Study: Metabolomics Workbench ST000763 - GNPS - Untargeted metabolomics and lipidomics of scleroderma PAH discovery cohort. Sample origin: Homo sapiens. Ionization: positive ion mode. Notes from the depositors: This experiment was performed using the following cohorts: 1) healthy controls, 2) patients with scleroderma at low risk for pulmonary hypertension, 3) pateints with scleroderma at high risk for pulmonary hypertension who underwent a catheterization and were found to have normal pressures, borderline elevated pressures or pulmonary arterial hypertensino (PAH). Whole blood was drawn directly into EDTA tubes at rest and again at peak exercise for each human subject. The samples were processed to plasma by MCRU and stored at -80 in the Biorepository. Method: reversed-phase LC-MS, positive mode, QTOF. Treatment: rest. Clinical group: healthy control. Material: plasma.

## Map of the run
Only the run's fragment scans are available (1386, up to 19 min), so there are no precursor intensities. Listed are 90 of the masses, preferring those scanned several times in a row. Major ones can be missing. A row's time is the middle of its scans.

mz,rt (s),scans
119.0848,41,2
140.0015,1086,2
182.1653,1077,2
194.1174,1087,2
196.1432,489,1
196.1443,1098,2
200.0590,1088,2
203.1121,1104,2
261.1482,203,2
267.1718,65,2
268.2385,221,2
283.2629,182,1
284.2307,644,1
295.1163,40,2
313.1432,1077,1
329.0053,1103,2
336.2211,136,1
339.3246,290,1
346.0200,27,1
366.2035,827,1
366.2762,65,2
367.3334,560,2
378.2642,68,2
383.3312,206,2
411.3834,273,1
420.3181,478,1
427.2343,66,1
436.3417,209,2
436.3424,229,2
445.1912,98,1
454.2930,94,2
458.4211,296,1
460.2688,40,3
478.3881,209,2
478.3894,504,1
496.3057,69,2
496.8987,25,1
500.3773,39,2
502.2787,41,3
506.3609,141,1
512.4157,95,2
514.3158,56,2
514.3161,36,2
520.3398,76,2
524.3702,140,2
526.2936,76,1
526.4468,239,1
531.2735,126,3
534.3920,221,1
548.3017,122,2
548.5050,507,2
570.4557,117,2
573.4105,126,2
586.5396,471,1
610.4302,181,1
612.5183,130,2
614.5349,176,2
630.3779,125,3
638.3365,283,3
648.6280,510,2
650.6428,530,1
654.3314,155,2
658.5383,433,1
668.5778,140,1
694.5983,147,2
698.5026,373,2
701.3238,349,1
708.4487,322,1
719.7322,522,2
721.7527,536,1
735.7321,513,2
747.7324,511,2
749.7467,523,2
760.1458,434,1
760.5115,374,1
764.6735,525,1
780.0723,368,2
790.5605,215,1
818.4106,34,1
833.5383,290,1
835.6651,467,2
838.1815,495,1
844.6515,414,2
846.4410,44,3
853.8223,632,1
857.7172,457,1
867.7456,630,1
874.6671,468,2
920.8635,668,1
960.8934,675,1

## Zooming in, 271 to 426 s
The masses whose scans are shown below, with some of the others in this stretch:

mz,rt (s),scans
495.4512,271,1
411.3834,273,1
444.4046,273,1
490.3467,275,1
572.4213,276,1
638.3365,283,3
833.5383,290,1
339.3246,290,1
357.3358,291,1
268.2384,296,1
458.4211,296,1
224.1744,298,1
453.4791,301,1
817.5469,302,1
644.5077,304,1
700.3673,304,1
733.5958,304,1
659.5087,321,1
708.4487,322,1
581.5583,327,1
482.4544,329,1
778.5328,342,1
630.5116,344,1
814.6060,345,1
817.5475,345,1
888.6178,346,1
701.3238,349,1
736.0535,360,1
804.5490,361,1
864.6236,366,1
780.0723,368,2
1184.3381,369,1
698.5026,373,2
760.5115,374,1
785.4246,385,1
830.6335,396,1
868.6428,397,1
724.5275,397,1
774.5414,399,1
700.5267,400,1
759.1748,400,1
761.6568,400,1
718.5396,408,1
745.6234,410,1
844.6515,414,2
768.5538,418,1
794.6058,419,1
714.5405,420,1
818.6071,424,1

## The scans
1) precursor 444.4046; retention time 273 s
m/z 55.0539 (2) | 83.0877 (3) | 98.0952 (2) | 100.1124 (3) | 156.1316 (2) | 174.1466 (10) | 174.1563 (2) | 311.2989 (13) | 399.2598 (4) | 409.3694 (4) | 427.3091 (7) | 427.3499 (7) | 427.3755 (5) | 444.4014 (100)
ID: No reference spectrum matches. No formula scored well. Precursor loses H2O + NH3 to 409.3694. Low-mass fragments fit 100.1124 C6H14N+, 55.0539 C4H7+.

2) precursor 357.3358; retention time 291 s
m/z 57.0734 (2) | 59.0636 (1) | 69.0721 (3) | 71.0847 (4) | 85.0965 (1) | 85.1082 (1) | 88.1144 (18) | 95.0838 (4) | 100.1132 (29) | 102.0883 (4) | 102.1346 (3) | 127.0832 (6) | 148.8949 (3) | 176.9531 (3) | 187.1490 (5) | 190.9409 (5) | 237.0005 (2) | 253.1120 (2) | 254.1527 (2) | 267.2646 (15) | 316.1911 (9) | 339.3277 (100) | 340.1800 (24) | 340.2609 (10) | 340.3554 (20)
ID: Tentative composition C22H45O3+. Another ion of the same compound would help confirm this.

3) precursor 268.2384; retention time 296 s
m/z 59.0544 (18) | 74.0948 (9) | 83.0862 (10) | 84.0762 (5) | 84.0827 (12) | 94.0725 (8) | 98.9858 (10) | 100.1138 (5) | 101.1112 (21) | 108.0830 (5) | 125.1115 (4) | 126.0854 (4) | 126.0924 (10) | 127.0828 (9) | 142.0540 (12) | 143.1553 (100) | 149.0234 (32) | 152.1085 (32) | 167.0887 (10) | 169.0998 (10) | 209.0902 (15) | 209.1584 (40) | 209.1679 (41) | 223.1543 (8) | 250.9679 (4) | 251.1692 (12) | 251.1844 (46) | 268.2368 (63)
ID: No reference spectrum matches. No formula scored well. Low-mass fragments fit 143.1553 C8H19N2+, 126.0924 C7H12NO+, 83.0862 C6H11+.

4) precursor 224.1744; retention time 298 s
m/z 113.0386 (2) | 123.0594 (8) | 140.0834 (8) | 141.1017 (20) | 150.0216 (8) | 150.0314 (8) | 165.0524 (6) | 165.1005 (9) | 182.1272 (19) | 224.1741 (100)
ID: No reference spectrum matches. No formula scored well. Precursor loses C3H6 to 182.1272, C3H9N to 165.1005.

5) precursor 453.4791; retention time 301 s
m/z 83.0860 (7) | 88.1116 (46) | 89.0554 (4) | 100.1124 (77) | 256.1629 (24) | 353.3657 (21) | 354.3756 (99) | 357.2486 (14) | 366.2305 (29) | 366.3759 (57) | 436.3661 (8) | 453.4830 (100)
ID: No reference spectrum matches. No formula scored well. Low-mass fragments fit 100.1124 C6H14N+, 88.1116 C5H14N+, 83.0860 C6H11+.

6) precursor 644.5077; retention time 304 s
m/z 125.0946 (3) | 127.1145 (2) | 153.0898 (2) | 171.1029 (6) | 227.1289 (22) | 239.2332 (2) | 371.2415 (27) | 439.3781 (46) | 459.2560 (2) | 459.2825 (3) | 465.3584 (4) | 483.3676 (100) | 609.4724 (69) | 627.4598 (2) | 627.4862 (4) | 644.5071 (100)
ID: Tentative composition C36H70NO8+.
Annotated peaks:
m/z 227.1289 C12H19O4+
m/z 371.2415 C20H35O6+
m/z 439.3781 C27H51O4+
m/z 483.3676 C28H51O6+
m/z 609.4724 C36H65O7+ (H2O + NH3 lost)
m/z 644.5071 C36H70NO8+ precursor

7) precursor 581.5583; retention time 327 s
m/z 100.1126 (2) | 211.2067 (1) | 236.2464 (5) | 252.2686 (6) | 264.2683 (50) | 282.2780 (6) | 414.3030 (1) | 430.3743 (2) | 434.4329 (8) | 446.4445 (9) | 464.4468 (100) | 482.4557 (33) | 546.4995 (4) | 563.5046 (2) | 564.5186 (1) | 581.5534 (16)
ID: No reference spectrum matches. Formula candidates: C36H73N2O3+, score 0.17.

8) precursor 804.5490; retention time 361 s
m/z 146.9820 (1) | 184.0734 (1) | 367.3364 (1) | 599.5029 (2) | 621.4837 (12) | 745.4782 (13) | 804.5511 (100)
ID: Ion C44H80NNaO8P+, likely [M+Na]+ of C44H80NO8P; structure open. Likely class: Glycerophospholipids.
Annotated peaks:
m/z 146.9820 C2H5NaO4P+
m/z 367.3364 C27H43+
m/z 745.4782 C41H71NaO8P+ (C3H9N lost)
m/z 804.5511 C44H80NNaO8P+ precursor

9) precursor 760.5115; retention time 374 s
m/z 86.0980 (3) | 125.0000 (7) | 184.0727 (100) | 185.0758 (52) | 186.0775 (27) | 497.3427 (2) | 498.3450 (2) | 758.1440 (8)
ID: Tentative composition C40H75NO10P+. Another ion of the same compound would help confirm this.
Annotated peaks:
m/z 125.0000 C2H6O4P+
m/z 184.0727 C5H15NO4P+

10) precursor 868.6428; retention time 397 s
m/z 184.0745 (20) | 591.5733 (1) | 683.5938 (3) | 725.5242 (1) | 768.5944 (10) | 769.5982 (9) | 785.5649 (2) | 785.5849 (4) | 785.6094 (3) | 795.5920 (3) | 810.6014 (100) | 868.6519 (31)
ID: Tentative composition C49H91NO9P+. Another ion of the same compound would help confirm this.
Annotated peaks:
m/z 184.0745 C5H15NO4P+
m/z 768.5944 C44H83NO7P+
m/z 810.6014 C46H85NO8P+ (C3H6O lost)
m/z 868.6519 C49H91NO9P+ precursor

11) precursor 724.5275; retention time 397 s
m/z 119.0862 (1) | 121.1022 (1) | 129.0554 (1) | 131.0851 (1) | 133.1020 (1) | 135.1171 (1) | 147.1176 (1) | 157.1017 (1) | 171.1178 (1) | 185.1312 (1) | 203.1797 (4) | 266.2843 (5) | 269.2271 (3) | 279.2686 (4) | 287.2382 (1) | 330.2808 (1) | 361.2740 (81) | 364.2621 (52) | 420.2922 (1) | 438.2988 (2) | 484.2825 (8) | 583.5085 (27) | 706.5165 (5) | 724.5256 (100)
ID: Tentatively the lipid PE O-36:5 (C41H74NO7P, [M+H]+).
Annotated peaks:
m/z 203.1797 C15H23+
m/z 266.2843 C18H36N+
m/z 269.2271 C20H29+
m/z 279.2686 C19H35O+
m/z 361.2740 C23H37O3+
m/z 484.2825 C25H43NO6P+
m/z 583.5085 C39H67O3+
m/z 706.5165 C41H73NO6P+ (H2O lost)
m/z 724.5256 C41H75NO7P+ precursor

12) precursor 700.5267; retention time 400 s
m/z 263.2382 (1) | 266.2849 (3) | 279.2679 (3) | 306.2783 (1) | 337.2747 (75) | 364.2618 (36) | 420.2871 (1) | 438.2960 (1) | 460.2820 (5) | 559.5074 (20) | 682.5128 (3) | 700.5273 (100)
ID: Tentatively the lipid PE O-34:3 (C39H74NO7P, [M+H]+).
Annotated peaks:
m/z 266.2849 C18H36N+
m/z 279.2679 C19H35O+
m/z 337.2747 C21H37O3+
m/z 460.2820 C23H43NO6P+
m/z 559.5074 C37H67O3+
m/z 700.5273 C39H75NO7P+ precursor

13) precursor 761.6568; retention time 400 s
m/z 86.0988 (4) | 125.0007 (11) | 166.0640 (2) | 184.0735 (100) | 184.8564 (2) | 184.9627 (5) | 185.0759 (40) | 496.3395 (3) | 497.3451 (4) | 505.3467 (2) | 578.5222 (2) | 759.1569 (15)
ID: Ion C43H90N2O6P+, likely [M+H]+ of C43H89N2O6P; structure open.
Annotated peaks:
m/z 125.0007 C2H6O4P+
m/z 184.0735 C5H15NO4P+

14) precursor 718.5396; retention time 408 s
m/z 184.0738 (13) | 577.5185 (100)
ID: Tentative composition C39H77NO8P+. Likely class: Glycerophospholipids.
Annotated peaks:
m/z 184.0738 C5H15NO4P+
m/z 577.5185 C37H69O4+

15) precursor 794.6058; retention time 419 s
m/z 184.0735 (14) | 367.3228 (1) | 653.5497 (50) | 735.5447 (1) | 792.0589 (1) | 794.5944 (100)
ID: Ion C46H85NO7P+, likely [M+H]+ of C46H84NO7P; structure open. Likely class: Glycerophospholipids.
Annotated peaks:
m/z 184.0735 C5H15NO4P+

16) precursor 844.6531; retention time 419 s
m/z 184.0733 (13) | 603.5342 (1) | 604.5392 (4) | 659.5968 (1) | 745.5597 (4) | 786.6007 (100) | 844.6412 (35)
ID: Tentative composition C48H93NO8P+. What was isolated is the M+2 isotope of that ion.

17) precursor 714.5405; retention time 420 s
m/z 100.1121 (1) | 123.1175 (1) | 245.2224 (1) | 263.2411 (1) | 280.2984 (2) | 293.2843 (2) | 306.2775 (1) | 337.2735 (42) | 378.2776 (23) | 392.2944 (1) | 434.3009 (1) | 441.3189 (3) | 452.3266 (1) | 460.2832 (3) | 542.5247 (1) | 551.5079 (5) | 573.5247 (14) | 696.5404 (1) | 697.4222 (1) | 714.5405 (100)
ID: Tentative composition C40H77NO7P+.
Annotated peaks:
m/z 293.2843 C20H37O+
m/z 337.2735 C21H37O3+
m/z 460.2832 C23H43NO6P+
m/z 551.5079 C38H65NO+•
m/z 573.5247 C38H69O3+
m/z 714.5405 C40H77NO7P+ precursor

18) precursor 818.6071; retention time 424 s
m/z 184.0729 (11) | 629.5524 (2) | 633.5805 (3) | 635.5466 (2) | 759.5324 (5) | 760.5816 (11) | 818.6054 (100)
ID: Likely the lipid PC O-40:7 (C48H84NO7P, [M+H]+).
Annotated peaks:
m/z 184.0729 C5H15NO4P+
m/z 629.5524 C41H73O4+
m/z 633.5805 C41H77O4+
m/z 759.5324 C45H76O7P+ (C3H9N lost)
m/z 760.5816 C46H81O6P+•
m/z 818.6054 C48H85NO7P+ precursor

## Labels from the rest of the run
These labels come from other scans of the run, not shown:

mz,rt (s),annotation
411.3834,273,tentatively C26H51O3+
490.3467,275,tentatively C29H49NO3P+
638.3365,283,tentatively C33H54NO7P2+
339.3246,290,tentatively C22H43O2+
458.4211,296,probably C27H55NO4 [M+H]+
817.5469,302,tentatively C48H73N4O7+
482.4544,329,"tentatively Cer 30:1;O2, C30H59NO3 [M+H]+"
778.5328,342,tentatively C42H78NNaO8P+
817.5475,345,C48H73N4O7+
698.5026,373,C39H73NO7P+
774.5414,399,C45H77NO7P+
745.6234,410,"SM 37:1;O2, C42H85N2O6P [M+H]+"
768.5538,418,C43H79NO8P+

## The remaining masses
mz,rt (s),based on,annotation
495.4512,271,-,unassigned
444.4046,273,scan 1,unassigned
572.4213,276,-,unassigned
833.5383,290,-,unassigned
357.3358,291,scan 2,tentatively C22H45O3+
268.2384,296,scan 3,unassigned
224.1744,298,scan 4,unassigned
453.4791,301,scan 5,unassigned
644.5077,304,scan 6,tentatively C36H70NO8+
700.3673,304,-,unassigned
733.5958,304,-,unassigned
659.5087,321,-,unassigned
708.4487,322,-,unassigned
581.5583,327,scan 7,unassigned
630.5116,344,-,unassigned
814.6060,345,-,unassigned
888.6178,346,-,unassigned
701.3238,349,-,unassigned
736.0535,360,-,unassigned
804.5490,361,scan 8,probably C44H80NO8P [M+Na]+
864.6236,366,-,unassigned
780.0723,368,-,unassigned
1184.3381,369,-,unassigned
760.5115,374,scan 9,tentatively C40H75NO10P+
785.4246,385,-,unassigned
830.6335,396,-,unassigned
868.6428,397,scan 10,tentatively C49H91NO9P+
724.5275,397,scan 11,"tentatively PE O-36:5, C41H74NO7P [M+H]+"
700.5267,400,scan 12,"tentatively PE O-34:3, C39H74NO7P [M+H]+"
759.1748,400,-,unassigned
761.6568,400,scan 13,probably C43H89N2O6P [M+H]+
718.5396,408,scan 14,tentatively C39H77NO8P+
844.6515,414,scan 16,perhaps an isotope peak of C48H93NO8P+
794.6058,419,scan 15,probably C46H84NO7P [M+H]+
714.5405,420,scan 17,tentatively C40H77NO7P+
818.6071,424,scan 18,"likely PC O-40:7, C48H84NO7P [M+H]+"